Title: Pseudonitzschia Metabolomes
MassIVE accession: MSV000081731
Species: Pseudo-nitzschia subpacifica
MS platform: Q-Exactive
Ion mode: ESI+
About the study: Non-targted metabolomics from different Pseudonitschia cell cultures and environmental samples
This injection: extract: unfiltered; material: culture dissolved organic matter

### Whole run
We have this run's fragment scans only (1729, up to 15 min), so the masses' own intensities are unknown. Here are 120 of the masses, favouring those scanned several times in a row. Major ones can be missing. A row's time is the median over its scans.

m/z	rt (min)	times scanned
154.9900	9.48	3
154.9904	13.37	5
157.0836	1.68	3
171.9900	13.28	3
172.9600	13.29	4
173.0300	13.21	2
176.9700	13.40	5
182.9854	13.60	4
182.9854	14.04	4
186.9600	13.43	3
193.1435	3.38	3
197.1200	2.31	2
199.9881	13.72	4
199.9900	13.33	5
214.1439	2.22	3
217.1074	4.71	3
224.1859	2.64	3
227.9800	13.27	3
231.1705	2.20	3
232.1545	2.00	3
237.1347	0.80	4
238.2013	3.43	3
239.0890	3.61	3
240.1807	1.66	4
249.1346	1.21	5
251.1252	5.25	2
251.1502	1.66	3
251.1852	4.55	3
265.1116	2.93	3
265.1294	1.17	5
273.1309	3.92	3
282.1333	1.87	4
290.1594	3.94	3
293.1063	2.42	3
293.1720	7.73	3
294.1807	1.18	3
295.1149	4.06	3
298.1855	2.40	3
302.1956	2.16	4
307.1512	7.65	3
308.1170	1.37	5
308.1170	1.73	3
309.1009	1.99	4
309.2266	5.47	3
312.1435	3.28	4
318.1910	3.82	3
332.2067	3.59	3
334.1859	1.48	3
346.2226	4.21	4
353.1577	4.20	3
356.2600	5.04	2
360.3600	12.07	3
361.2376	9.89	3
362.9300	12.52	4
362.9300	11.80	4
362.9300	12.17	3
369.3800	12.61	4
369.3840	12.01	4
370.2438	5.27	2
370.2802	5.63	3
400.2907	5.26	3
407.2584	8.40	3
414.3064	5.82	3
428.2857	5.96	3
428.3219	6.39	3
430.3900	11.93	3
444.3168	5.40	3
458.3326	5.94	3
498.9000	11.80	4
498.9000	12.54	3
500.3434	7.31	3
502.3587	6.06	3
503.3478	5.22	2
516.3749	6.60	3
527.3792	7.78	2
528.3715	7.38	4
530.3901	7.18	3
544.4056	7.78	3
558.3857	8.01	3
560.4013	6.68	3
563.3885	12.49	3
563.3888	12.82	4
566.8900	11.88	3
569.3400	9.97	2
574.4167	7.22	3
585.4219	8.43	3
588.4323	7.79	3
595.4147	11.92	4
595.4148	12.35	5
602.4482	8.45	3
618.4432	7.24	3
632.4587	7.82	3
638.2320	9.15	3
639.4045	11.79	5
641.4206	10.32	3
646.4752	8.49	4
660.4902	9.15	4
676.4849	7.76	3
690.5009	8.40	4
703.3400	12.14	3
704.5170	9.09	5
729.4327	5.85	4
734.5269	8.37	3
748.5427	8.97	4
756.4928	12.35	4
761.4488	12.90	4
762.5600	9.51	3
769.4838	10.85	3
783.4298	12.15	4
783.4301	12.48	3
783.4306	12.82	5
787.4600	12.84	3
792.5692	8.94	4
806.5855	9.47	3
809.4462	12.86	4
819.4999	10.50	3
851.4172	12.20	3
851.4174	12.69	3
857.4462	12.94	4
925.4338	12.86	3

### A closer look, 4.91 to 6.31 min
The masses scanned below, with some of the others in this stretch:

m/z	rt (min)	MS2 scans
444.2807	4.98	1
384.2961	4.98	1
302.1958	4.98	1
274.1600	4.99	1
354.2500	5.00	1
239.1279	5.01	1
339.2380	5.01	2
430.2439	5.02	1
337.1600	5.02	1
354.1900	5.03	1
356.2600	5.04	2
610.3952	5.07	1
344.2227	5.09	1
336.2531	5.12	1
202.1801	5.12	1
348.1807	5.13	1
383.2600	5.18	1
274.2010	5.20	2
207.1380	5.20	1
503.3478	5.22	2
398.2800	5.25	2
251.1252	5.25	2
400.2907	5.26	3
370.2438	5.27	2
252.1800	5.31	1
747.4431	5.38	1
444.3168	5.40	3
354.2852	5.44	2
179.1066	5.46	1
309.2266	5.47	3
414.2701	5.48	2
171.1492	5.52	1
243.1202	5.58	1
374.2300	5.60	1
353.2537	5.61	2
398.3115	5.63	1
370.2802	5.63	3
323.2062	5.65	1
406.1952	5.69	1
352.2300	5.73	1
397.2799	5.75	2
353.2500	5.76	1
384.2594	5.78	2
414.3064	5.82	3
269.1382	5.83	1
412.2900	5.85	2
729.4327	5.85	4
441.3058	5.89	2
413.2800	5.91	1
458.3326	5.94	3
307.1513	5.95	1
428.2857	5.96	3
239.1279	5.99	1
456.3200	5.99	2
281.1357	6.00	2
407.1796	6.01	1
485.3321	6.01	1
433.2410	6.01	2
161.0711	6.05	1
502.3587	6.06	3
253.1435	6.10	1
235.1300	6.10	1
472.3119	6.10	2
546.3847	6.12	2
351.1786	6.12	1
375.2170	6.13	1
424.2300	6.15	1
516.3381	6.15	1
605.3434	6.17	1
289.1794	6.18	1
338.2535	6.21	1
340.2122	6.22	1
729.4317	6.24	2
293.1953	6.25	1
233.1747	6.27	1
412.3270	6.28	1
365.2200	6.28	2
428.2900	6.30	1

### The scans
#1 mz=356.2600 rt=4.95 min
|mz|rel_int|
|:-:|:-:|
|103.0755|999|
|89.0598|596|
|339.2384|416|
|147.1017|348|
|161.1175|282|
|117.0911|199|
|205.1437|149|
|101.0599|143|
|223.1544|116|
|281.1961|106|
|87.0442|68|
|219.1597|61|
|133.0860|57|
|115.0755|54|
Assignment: Small ions: 147.1017 C7H15O3+, 133.0860 C6H13O3+, 117.0911 C6H13O2+, 115.0755 C6H11O2+, 103.0755 C5H11O2+, 101.0599 C5H9O2+, 89.0598 C4H9O2+, 87.0442 C4H7O2+. Commonly read as 89.0598 (polyethylene glycol unit), though other structures fit.

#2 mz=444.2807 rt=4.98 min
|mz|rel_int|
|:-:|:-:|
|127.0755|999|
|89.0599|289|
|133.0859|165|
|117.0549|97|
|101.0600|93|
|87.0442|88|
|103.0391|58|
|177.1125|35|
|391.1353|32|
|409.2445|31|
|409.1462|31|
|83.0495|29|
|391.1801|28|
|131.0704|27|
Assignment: Likely formula C19H38O10 ([M+NH4]+, ion C19H42NO10+). Estimated probability 0.87.
Fragment ions: m/z 87.0442 C4H7O2+; m/z 89.0599 C4H9O2+; m/z 101.0600 C5H9O2+; m/z 103.0391 C4H7O3+; m/z 117.0549 C5H9O3+; m/z 127.0755 C7H11O2+; m/z 133.0859 C6H13O3+

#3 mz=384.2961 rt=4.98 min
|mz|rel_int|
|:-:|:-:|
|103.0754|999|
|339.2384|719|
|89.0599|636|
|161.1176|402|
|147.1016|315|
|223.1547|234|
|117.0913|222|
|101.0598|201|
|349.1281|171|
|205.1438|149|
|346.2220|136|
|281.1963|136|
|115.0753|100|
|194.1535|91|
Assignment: Likely formula C18H38O7 ([M+NH4]+, ion C18H42NO7+). Estimated probability 0.79.
Fragment ions: m/z 89.0599 C4H9O2+; m/z 101.0598 C5H9O2+; m/z 103.0754 C5H11O2+; m/z 115.0753 C6H11O2+; m/z 117.0913 C6H13O2+; m/z 147.1016 C7H15O3+; m/z 161.1176 C8H17O3+; m/z 194.1535 C12H20NO+; m/z 205.1438 C10H21O4+; m/z 223.1547 C10H23O5+; m/z 281.1963 C13H29O6+; m/z 339.2384 C16H35O7+ (C2H7N lost)

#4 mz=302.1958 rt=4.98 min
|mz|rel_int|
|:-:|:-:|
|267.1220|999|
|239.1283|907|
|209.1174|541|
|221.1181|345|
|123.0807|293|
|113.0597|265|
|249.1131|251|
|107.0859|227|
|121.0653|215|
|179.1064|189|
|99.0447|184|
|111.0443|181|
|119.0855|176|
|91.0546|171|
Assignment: Tentative composition C15H28NO5+. Estimated probability 0.83.
Fragment ions: m/z 91.0546 C7H7+; m/z 99.0447 C5H7O2+; m/z 107.0859 C8H11+; m/z 111.0443 C6H7O2+; m/z 113.0597 C6H9O2+; m/z 119.0855 C9H11+; m/z 121.0653 C8H9O+; m/z 123.0807 C8H11O+; m/z 209.1174 C12H17O3+; m/z 221.1181 C13H17O3+; m/z 239.1283 C13H19O4+

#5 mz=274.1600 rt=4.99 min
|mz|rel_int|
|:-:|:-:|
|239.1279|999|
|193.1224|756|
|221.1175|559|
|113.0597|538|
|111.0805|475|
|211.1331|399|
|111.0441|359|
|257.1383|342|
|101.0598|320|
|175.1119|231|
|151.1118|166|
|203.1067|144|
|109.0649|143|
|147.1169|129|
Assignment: Small ions: 151.1118 C10H15O+, 113.0597 C6H9O2+, 111.0805 C7H11O+, 111.0441 C6H7O2+, 109.0649 C7H9O+, 101.0598 C5H9O2+.

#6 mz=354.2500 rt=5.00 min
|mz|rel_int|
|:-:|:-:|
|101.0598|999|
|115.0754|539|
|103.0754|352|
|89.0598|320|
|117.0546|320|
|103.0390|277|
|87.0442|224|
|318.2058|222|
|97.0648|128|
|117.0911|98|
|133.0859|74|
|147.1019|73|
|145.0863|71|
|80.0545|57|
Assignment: Likely formula C16H32O7 ([M+NH4]+, ion C16H36NO7+). Estimated probability 0.79.
Fragment ions: m/z 87.0442 C4H7O2+; m/z 89.0598 C4H9O2+; m/z 97.0648 C6H9O+; m/z 101.0598 C5H9O2+; m/z 103.0390 C4H7O3+; m/z 103.0754 C5H11O2+; m/z 115.0754 C6H11O2+; m/z 117.0546 C5H9O3+; m/z 117.0911 C6H13O2+; m/z 133.0859 C6H13O3+; m/z 145.0863 C7H13O3+; m/z 147.1019 C7H15O3+

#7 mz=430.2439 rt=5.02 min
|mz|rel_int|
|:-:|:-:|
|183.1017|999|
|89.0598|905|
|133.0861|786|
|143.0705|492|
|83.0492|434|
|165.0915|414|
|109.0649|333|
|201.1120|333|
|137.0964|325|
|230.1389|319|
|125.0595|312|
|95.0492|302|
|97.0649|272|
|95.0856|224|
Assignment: Tentative formulas, best first: C21H36NO8+ 0.84. Top candidate: [M+NH4]+ of C21H32O8. Assuming C21H36NO8+: peaks explained: 230.1389 C11H20NO4+, 201.1120 C10H17O4+, 183.1017 C10H15O3+, 165.0915 C10H13O2+, 143.0705 C7H11O3+, 137.0964 C9H13O+, 133.0861 C6H13O3+, 125.0595 C7H9O2+, 109.0649 C7H9O+, 97.0649 C6H9O+, 95.0856 C7H11+, 95.0492 C6H7O+, 89.0598 C4H9O2+, 83.0492 C5H7O+.

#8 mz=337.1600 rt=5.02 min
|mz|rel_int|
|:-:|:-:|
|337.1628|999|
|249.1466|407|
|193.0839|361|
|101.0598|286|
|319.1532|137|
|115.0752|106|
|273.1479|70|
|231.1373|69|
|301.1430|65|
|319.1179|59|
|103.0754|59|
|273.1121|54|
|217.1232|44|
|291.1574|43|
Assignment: Tentative composition C16H26NaO6+. Estimated probability 0.74.
Fragment ions: m/z 101.0598 C5H9O2+; m/z 103.0754 C5H11O2+; m/z 115.0752 C6H11O2+; m/z 193.0839 C9H14NaO3+; m/z 217.1232 C14H17O2+; m/z 231.1373 C15H19O2+; m/z 249.1466 C13H22NaO3+ (C3H4O3 lost); m/z 291.1574 C15H24NaO4+ (CH2O2 lost); m/z 337.1628 precursor

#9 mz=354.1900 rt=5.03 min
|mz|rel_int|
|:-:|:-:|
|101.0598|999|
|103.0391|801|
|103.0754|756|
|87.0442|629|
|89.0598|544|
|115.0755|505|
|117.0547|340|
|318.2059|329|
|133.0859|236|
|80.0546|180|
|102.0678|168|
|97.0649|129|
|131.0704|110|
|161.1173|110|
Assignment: Small ions: 161.1173 C8H17O3+, 133.0859 C6H13O3+, 131.0704 C6H11O3+, 117.0547 C5H9O3+, 115.0755 C6H11O2+, 103.0754 C5H11O2+, 103.0391 C4H7O3+, 101.0598 C5H9O2+, 97.0649 C6H9O+, 89.0598 C4H9O2+, 87.0442 C4H7O2+. Commonly read as 133.0859 (polyethylene glycol unit), 89.0598 (polyethylene glycol unit), though other structures fit. Tentative formulas, best first: C18H28NO6+ 0.41.

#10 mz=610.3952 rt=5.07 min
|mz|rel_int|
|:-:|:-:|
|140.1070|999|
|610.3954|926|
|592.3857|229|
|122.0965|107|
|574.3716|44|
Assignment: Tentative composition C33H56NO9+. Estimated probability 0.58.
Fragment ions: m/z 122.0965 C8H12N+; m/z 140.1070 C8H14NO+; m/z 592.3857 C33H54NO8+ (H2O lost); m/z 610.3954 precursor

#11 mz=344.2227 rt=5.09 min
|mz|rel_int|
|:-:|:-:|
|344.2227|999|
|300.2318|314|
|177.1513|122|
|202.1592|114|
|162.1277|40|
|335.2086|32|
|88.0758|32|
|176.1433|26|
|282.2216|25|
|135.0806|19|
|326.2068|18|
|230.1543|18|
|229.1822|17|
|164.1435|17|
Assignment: Likely formula C21H29NO3 ([M+H]+, ion C21H30NO3+). Estimated probability 0.70. Likely class: Pyridines and derivatives.
Fragment ions: m/z 88.0758 C4H10NO+; m/z 135.0806 C9H11O+; m/z 162.1277 C11H16N+; m/z 164.1435 C11H18N+; m/z 176.1433 C12H18N+; m/z 177.1513 C12H19N+•; m/z 202.1592 C14H20N+; m/z 230.1543 C15H20NO+; m/z 282.2216 C20H28N+ (CH2O3 lost); m/z 300.2318 C20H30NO+ (CO2 lost); m/z 344.2227 precursor

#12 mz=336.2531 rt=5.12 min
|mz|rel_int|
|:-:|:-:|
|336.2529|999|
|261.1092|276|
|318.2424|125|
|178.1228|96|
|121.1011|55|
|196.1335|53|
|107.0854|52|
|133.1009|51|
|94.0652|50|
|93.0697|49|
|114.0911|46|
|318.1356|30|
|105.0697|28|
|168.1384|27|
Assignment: The ion is C20H34NO3+. Estimated probability 0.93.
Fragment ions: m/z 93.0697 C7H9+; m/z 94.0652 C6H8N+; m/z 105.0697 C8H9+; m/z 107.0854 C8H11+; m/z 114.0911 C6H12NO+; m/z 121.1011 C9H13+; m/z 133.1009 C10H13+; m/z 168.1384 C10H18NO+; m/z 178.1228 C11H16NO+; m/z 196.1335 C11H18NO2+; m/z 318.2424 C20H32NO2+ (H2O lost); m/z 336.2529 precursor

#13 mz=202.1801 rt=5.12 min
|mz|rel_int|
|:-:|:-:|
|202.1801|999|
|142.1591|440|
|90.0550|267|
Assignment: Likely formula C11H23NO2 ([M+H]+, ion C11H24NO2+). Estimated probability 0.97. Likely class: Carboxylic acids and derivatives.
Fragment ions: m/z 90.0550 C3H8NO2+; m/z 142.1591 C9H20N+ (C2H4O2 lost); m/z 202.1801 precursor

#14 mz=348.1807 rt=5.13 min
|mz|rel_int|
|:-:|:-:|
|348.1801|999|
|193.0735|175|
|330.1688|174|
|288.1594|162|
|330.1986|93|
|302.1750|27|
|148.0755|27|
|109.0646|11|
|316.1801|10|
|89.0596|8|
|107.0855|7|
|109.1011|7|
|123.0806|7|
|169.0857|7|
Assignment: Likely formula C19H25NO5 ([M+H]+, ion C19H26NO5+). Estimated probability 0.75.
Fragment ions: m/z 107.0855 C8H11+; m/z 109.0646 C7H9O+; m/z 109.1011 C8H13+; m/z 123.0806 C8H11O+; m/z 148.0755 C9H10NO+; m/z 193.0735 C10H11NO3+•; m/z 288.1594 C17H22NO3+ (C2H4O2 lost); m/z 302.1750 C18H24NO3+ (CH2O2 lost); m/z 348.1801 precursor

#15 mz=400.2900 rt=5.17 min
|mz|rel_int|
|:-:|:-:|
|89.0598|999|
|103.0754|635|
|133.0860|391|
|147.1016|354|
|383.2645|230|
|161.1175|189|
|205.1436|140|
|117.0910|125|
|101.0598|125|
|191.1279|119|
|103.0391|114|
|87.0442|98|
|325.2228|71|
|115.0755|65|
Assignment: Likely formula C18H38O8 ([M+NH4]+, ion C18H42NO8+). Estimated probability 0.85. Likely class: Organooxygen compounds.
Fragment ions: m/z 87.0442 C4H7O2+; m/z 89.0598 C4H9O2+; m/z 101.0598 C5H9O2+; m/z 103.0391 C4H7O3+; m/z 103.0754 C5H11O2+; m/z 115.0755 C6H11O2+; m/z 117.0910 C6H13O2+; m/z 133.0860 C6H13O3+; m/z 147.1016 C7H15O3+; m/z 161.1175 C8H17O3+; m/z 191.1279 C9H19O4+; m/z 205.1436 C10H21O4+; m/z 325.2228 C15H33O7+ (C3H9NO lost); m/z 383.2645 C18H39O8+ (NH3 lost)

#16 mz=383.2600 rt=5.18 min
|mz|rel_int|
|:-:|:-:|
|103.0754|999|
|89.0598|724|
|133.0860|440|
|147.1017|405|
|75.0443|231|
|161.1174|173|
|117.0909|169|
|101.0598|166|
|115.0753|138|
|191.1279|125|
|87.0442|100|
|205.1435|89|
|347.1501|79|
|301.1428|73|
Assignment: Small ions: 161.1174 C8H17O3+, 147.1017 C7H15O3+, 133.0860 C6H13O3+, 117.0909 C6H13O2+, 115.0753 C6H11O2+, 103.0754 C5H11O2+, 101.0598 C5H9O2+, 89.0598 C4H9O2+, 87.0442 C4H7O2+, 75.0443 C3H7O2+. Commonly read as 133.0860 (polyethylene glycol unit), 89.0598 (polyethylene glycol unit), though other structures fit.

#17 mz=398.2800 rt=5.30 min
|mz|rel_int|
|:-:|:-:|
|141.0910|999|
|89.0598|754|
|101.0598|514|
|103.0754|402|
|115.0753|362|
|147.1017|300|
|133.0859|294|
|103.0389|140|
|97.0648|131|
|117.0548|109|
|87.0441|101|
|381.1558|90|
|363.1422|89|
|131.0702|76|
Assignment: Small ions: 147.1017 C7H15O3+, 141.0910 C8H13O2+, 133.0859 C6H13O3+, 131.0702 C6H11O3+, 117.0548 C5H9O3+, 115.0753 C6H11O2+, 103.0754 C5H11O2+, 103.0389 C4H7O3+, 101.0598 C5H9O2+, 97.0648 C6H9O+, 89.0598 C4H9O2+, 87.0441 C4H7O2+. Commonly read as 133.0859 (polyethylene glycol unit), 89.0598 (polyethylene glycol unit), though other structures fit.

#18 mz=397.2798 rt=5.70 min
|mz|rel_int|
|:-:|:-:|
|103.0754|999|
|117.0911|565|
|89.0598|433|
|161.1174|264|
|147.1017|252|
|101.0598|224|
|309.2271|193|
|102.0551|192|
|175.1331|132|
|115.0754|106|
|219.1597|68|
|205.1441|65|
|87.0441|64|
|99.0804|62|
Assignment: Likely formula C19H40O8 ([M+H]+, ion C19H41O8+). Estimated probability 0.89. Likely class: Organooxygen compounds.
Fragment ions: m/z 87.0441 C4H7O2+; m/z 89.0598 C4H9O2+; m/z 99.0804 C6H11O+; m/z 101.0598 C5H9O2+; m/z 103.0754 C5H11O2+; m/z 115.0754 C6H11O2+; m/z 117.0911 C6H13O2+; m/z 147.1017 C7H15O3+; m/z 161.1174 C8H17O3+; m/z 175.1331 C9H19O3+; m/z 205.1441 C10H21O4+; m/z 219.1597 C11H23O4+; m/z 309.2271 C15H33O6+ (C4H8O2 lost)

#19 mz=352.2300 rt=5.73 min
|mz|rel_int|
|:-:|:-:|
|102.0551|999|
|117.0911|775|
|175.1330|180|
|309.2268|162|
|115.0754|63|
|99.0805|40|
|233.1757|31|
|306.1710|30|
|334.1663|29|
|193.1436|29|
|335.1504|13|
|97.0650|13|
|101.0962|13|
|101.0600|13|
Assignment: Small ions: 117.0911 C6H13O2+, 115.0754 C6H11O2+, 102.0551 C4H8NO2+. Tentative formulas, best first: C20H34NO2S+ 0.09.

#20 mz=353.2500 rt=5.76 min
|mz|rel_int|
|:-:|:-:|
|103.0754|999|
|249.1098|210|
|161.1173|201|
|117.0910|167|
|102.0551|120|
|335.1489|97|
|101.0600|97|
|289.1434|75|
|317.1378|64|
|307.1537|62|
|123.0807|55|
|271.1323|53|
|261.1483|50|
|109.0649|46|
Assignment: Small ions: 123.0807 C8H11O+, 117.0910 C6H13O2+, 103.0754 C5H11O2+, 102.0551 C4H8NO2+, 101.0600 C5H9O2+.

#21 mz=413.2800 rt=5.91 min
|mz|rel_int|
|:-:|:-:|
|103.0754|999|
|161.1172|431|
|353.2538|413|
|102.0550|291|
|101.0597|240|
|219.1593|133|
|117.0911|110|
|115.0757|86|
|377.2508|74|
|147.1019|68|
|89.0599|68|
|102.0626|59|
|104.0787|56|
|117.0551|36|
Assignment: Small ions: 161.1172 C8H17O3+, 147.1019 C7H15O3+, 117.0911 C6H13O2+, 115.0757 C6H11O2+, 103.0754 C5H11O2+, 102.0550 C4H8NO2+, 101.0597 C5H9O2+, 89.0599 C4H9O2+.

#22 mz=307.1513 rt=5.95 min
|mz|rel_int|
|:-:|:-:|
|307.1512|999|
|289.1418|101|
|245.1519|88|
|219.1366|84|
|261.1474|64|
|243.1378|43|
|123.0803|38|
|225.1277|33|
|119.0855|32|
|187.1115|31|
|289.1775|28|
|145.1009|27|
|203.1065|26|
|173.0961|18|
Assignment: Neutral losses: H2O to 289.1418. Small ions: 145.1009 C11H13+, 123.0803 C8H11O+, 119.0855 C9H11+.

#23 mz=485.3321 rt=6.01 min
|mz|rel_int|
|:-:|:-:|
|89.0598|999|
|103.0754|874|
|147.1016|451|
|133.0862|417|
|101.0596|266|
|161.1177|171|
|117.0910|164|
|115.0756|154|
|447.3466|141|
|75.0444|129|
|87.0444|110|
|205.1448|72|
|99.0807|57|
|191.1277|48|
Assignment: Likely formula C23H48O10 ([M+H]+, ion C23H49O10+). Estimated probability 0.91. Likely class: Organooxygen compounds.
Fragment ions: m/z 75.0444 C3H7O2+; m/z 87.0444 C4H7O2+; m/z 89.0598 C4H9O2+; m/z 99.0807 C6H11O+; m/z 101.0596 C5H9O2+; m/z 103.0754 C5H11O2+; m/z 115.0756 C6H11O2+; m/z 117.0910 C6H13O2+; m/z 133.0862 C6H13O3+; m/z 147.1016 C7H15O3+; m/z 161.1177 C8H17O3+; m/z 191.1277 C9H19O4+

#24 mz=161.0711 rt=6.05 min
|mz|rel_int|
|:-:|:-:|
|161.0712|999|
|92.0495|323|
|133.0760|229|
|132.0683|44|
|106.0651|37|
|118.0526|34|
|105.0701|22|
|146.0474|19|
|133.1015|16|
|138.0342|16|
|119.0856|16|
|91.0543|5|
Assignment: Likely formula C9H8N2O ([M+H]+, ion C9H9N2O+). Estimated probability 0.95.
Fragment ions: m/z 92.0495 C6H6N+ (C3H3NO lost); m/z 105.0701 C8H9+ (CN2O lost); m/z 106.0651 C7H8N+ (C2HNO lost); m/z 118.0526 C7H6N2+•; m/z 132.0683 C8H8N2+•; m/z 133.0760 C8H9N2+ (CO lost); m/z 161.0712 precursor

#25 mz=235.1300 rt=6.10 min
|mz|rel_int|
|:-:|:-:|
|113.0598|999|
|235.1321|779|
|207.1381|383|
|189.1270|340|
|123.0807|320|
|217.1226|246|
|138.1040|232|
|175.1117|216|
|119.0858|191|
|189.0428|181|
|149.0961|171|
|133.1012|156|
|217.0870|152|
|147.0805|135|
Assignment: The ion is C14H19O3+. Estimated probability 0.92.
Fragment ions: m/z 113.0598 C6H9O2+; m/z 119.0858 C9H11+; m/z 123.0807 C8H11O+; m/z 133.1012 C10H13+; m/z 147.0805 C10H11O+ (C4H8O2 lost); m/z 149.0961 C10H13O+ (C4H6O2 lost); m/z 175.1117 C12H15O+ (C2H4O2 lost); m/z 189.1270 C13H17O+ (CH2O2 lost); m/z 207.1381 C13H19O2+ (CO lost); m/z 217.1226 C14H17O2+ (H2O lost); m/z 235.1321 precursor

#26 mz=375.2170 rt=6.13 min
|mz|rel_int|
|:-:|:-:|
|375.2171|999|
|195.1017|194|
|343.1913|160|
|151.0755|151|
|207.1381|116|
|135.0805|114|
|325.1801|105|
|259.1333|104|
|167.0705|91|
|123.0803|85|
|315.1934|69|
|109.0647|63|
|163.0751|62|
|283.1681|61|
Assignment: The ion is C22H31O5+. Estimated probability 1.00. Likely class: Prenol lipids.
Fragment ions: m/z 109.0647 C7H9O+; m/z 123.0803 C8H11O+; m/z 135.0805 C9H11O+; m/z 151.0755 C9H11O2+; m/z 163.0751 C10H11O2+; m/z 167.0705 C9H11O3+; m/z 195.1017 C11H15O3+; m/z 207.1381 C13H19O2+; m/z 259.1333 C16H19O3+; m/z 325.1801 C21H25O3+; m/z 343.1913 C21H27O4+ (CH4O lost); m/z 375.2171 precursor

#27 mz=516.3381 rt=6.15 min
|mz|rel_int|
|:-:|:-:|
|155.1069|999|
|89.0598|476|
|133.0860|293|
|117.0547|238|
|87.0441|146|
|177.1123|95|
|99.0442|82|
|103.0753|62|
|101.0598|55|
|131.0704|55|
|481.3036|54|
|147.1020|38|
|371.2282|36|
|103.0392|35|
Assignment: Likely formula C23H46O11 ([M+NH4]+, ion C23H50NO11+). Estimated probability 0.97.
Possible structures for C23H46O11 [M+NH4]+ (probability): CC(C)(C)OC(=O)CCOCCOCCOCCOCCOCCOCCOCCOCCO, p=0.20; C=CCOCCOCCOCCOCCOCCOCCOCCOCCOCCOCCO, p=0.06; CCCCOC(=O)CCOCCOCCOCCOCCOCCOCCOCCOCCO (in silico), p=0.05; other, p=0.69
Fragment ions: m/z 87.0441 C4H7O2+; m/z 89.0598 C4H9O2+; m/z 99.0442 C5H7O2+; m/z 101.0598 C5H9O2+; m/z 103.0753 C5H11O2+; m/z 117.0547 C5H9O3+; m/z 131.0704 C6H11O3+; m/z 133.0860 C6H13O3+; m/z 155.1069 C9H15O2+; m/z 177.1123 C8H17O4+

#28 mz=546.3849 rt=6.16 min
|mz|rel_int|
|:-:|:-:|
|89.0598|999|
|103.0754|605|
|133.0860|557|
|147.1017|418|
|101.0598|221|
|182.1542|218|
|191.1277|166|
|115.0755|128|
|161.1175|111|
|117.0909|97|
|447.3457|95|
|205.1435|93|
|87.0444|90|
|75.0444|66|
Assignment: Tentative composition C25H56NO11+. Estimated probability 0.61.
Fragment ions: m/z 75.0444 C3H7O2+; m/z 87.0444 C4H7O2+; m/z 89.0598 C4H9O2+; m/z 101.0598 C5H9O2+; m/z 103.0754 C5H11O2+; m/z 115.0755 C6H11O2+; m/z 117.0909 C6H13O2+; m/z 133.0860 C6H13O3+; m/z 147.1017 C7H15O3+; m/z 161.1175 C8H17O3+; m/z 182.1542 C11H20NO+; m/z 191.1277 C9H19O4+; m/z 205.1435 C10H21O4+

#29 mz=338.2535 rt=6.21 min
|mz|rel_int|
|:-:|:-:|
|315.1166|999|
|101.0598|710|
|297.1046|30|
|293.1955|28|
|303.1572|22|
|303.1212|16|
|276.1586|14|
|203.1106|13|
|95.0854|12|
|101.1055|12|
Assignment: Likely formula C16H32O6 ([M+NH4]+, ion C16H36NO6+). Much of the strong signal is not assigned to this ion.

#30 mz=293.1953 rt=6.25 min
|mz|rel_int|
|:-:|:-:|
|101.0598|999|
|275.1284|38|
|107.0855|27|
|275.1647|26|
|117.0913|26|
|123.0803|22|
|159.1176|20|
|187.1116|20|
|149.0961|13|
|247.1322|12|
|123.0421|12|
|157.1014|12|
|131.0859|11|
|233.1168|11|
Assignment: Likely formula C14H28O6 ([M+H]+, ion C14H29O6+). Estimated probability 0.96.
Possible structures for C14H28O6 [M+H]+ (probability): CCC(=O)OCCOCCOCCOCCOC(C)C (in silico), p=0.05; CC(=O)OCC(C)OCC(C)OCC(C)OCC(C)O (in silico), p=0.04; CC(=O)OC(C)COC(C)COC(C)COC(C)CO (in silico), p=0.03; other, p=0.88
Fragment ions: m/z 101.0598 C5H9O2+

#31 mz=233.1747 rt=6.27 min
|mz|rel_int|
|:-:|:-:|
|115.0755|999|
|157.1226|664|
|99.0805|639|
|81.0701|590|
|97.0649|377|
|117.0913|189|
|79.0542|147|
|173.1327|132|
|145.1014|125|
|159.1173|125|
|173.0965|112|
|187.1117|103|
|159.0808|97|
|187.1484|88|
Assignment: The ion is C12H25O4+. Estimated probability 0.99.
Fragment ions: m/z 79.0542 C6H7+; m/z 81.0701 C6H9+; m/z 97.0649 C6H9O+; m/z 99.0805 C6H11O+; m/z 115.0755 C6H11O2+; m/z 117.0913 C6H13O2+; m/z 145.1014 C11H13+; m/z 157.1226 C9H17O2+ (C3H8O2 lost)

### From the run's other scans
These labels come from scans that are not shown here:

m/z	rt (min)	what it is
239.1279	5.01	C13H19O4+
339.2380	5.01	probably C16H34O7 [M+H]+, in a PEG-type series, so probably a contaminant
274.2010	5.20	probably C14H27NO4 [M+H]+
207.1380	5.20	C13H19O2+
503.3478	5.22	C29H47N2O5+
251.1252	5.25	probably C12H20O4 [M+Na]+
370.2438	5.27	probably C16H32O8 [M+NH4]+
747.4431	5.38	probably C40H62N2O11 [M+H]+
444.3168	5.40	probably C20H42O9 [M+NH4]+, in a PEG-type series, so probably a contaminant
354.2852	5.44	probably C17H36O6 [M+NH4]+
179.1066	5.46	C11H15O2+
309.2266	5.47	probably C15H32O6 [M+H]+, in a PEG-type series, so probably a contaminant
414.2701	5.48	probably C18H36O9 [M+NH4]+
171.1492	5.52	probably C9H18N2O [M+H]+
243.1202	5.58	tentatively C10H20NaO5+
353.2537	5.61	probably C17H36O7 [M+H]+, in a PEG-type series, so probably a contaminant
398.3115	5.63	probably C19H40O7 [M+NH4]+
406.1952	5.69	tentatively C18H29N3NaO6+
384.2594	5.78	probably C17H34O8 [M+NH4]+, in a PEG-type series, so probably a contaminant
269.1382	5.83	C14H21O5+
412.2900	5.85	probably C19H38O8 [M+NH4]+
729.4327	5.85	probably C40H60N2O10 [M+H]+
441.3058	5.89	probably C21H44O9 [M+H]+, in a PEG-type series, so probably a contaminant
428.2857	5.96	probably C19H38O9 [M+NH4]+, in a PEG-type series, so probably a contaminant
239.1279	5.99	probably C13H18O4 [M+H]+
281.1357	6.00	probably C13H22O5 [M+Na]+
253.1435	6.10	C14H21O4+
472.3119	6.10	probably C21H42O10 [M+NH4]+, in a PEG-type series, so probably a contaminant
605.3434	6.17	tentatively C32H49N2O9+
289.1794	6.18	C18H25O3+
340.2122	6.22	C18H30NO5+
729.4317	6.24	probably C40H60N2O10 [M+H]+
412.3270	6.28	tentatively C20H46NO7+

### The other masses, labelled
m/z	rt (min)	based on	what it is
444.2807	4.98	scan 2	probably C19H38O10 [M+NH4]+
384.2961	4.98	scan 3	probably C18H38O7 [M+NH4]+
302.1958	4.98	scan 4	tentatively C15H28NO5+
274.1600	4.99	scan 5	unassigned
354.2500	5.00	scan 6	probably C16H32O7 [M+NH4]+
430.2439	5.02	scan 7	unassigned
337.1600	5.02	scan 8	tentatively C16H26NaO6+
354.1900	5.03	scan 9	unassigned
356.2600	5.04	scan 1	unassigned
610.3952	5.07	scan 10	tentatively C33H56NO9+
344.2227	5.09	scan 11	probably C21H29NO3 [M+H]+
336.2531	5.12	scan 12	C20H34NO3+
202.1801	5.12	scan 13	probably C11H23NO2 [M+H]+
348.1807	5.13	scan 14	probably C19H25NO5 [M+H]+
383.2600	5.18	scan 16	unassigned
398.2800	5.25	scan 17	unassigned
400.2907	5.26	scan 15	probably C18H38O8 [M+NH4]+, in a PEG-type series, so probably a contaminant
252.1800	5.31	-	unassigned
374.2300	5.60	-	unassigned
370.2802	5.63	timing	probably [M+NH4]+ of the molecule that gives 353.2537 (C17H36O7), in a PEG-type series, so probably a contaminant
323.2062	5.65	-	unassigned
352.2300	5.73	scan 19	unassigned
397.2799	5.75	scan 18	probably C19H40O8 [M+H]+, in a PEG-type series, so probably a contaminant
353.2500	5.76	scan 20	unassigned
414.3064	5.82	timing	probably [M+NH4]+ of the molecule that gives 397.2799 (C19H40O8), in a PEG-type series, so probably a contaminant
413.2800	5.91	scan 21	unassigned
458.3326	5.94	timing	probably [M+NH4]+ of the molecule that gives 441.3058 (C21H44O9), in a PEG-type series, so probably a contaminant
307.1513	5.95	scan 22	unassigned
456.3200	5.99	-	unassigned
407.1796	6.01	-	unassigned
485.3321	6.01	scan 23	probably C23H48O10 [M+H]+, in a PEG-type series, so probably a contaminant
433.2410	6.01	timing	probably [M+Na]+ of the molecule that gives 428.2857 (C19H38O9), in a PEG-type series, so probably a contaminant
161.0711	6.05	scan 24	probably C9H8N2O [M+H]+
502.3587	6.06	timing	probably [M+NH4]+ of the molecule that gives 485.3321 (C23H48O10), in a PEG-type series, so probably a contaminant
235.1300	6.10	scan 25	C14H19O3+
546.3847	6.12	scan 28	tentatively C25H56NO11+, in a PEG-type series, so probably a contaminant
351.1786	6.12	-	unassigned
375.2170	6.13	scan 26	C22H31O5+
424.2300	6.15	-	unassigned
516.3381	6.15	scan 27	probably C23H46O11 [M+NH4]+, in a PEG-type series, so probably a contaminant
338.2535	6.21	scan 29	probably C16H32O6 [M+NH4]+ (the spectrum may be mixed)
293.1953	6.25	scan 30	probably C14H28O6 [M+H]+
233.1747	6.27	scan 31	C12H25O4+
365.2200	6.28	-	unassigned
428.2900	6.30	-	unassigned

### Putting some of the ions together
- At 5.61 min, 2 masses probably come from one molecule, C17H36O7, in a PEG-type series, so probably a contaminant: 353.2537 [M+H]+ and 370.2802 [M+NH4]+.
- At 5.75 min, 2 masses probably come from one molecule, C19H40O8, in a PEG-type series, so probably a contaminant: 397.2799 [M+H]+ and 414.3064 [M+NH4]+.
- At 5.89 min, 2 masses probably come from one molecule, C21H44O9, in a PEG-type series, so probably a contaminant: 441.3058 [M+H]+ and 458.3326 [M+NH4]+.
- At 5.96 min, 2 masses probably come from one molecule, C19H38O9, in a PEG-type series, so probably a contaminant: 428.2857 [M+NH4]+ and 433.2410 [M+Na]+.
- At 6.01 min, 2 masses probably come from one molecule, C23H48O10, in a PEG-type series, so probably a contaminant: 485.3321 [M+H]+ and 502.3587 [M+NH4]+.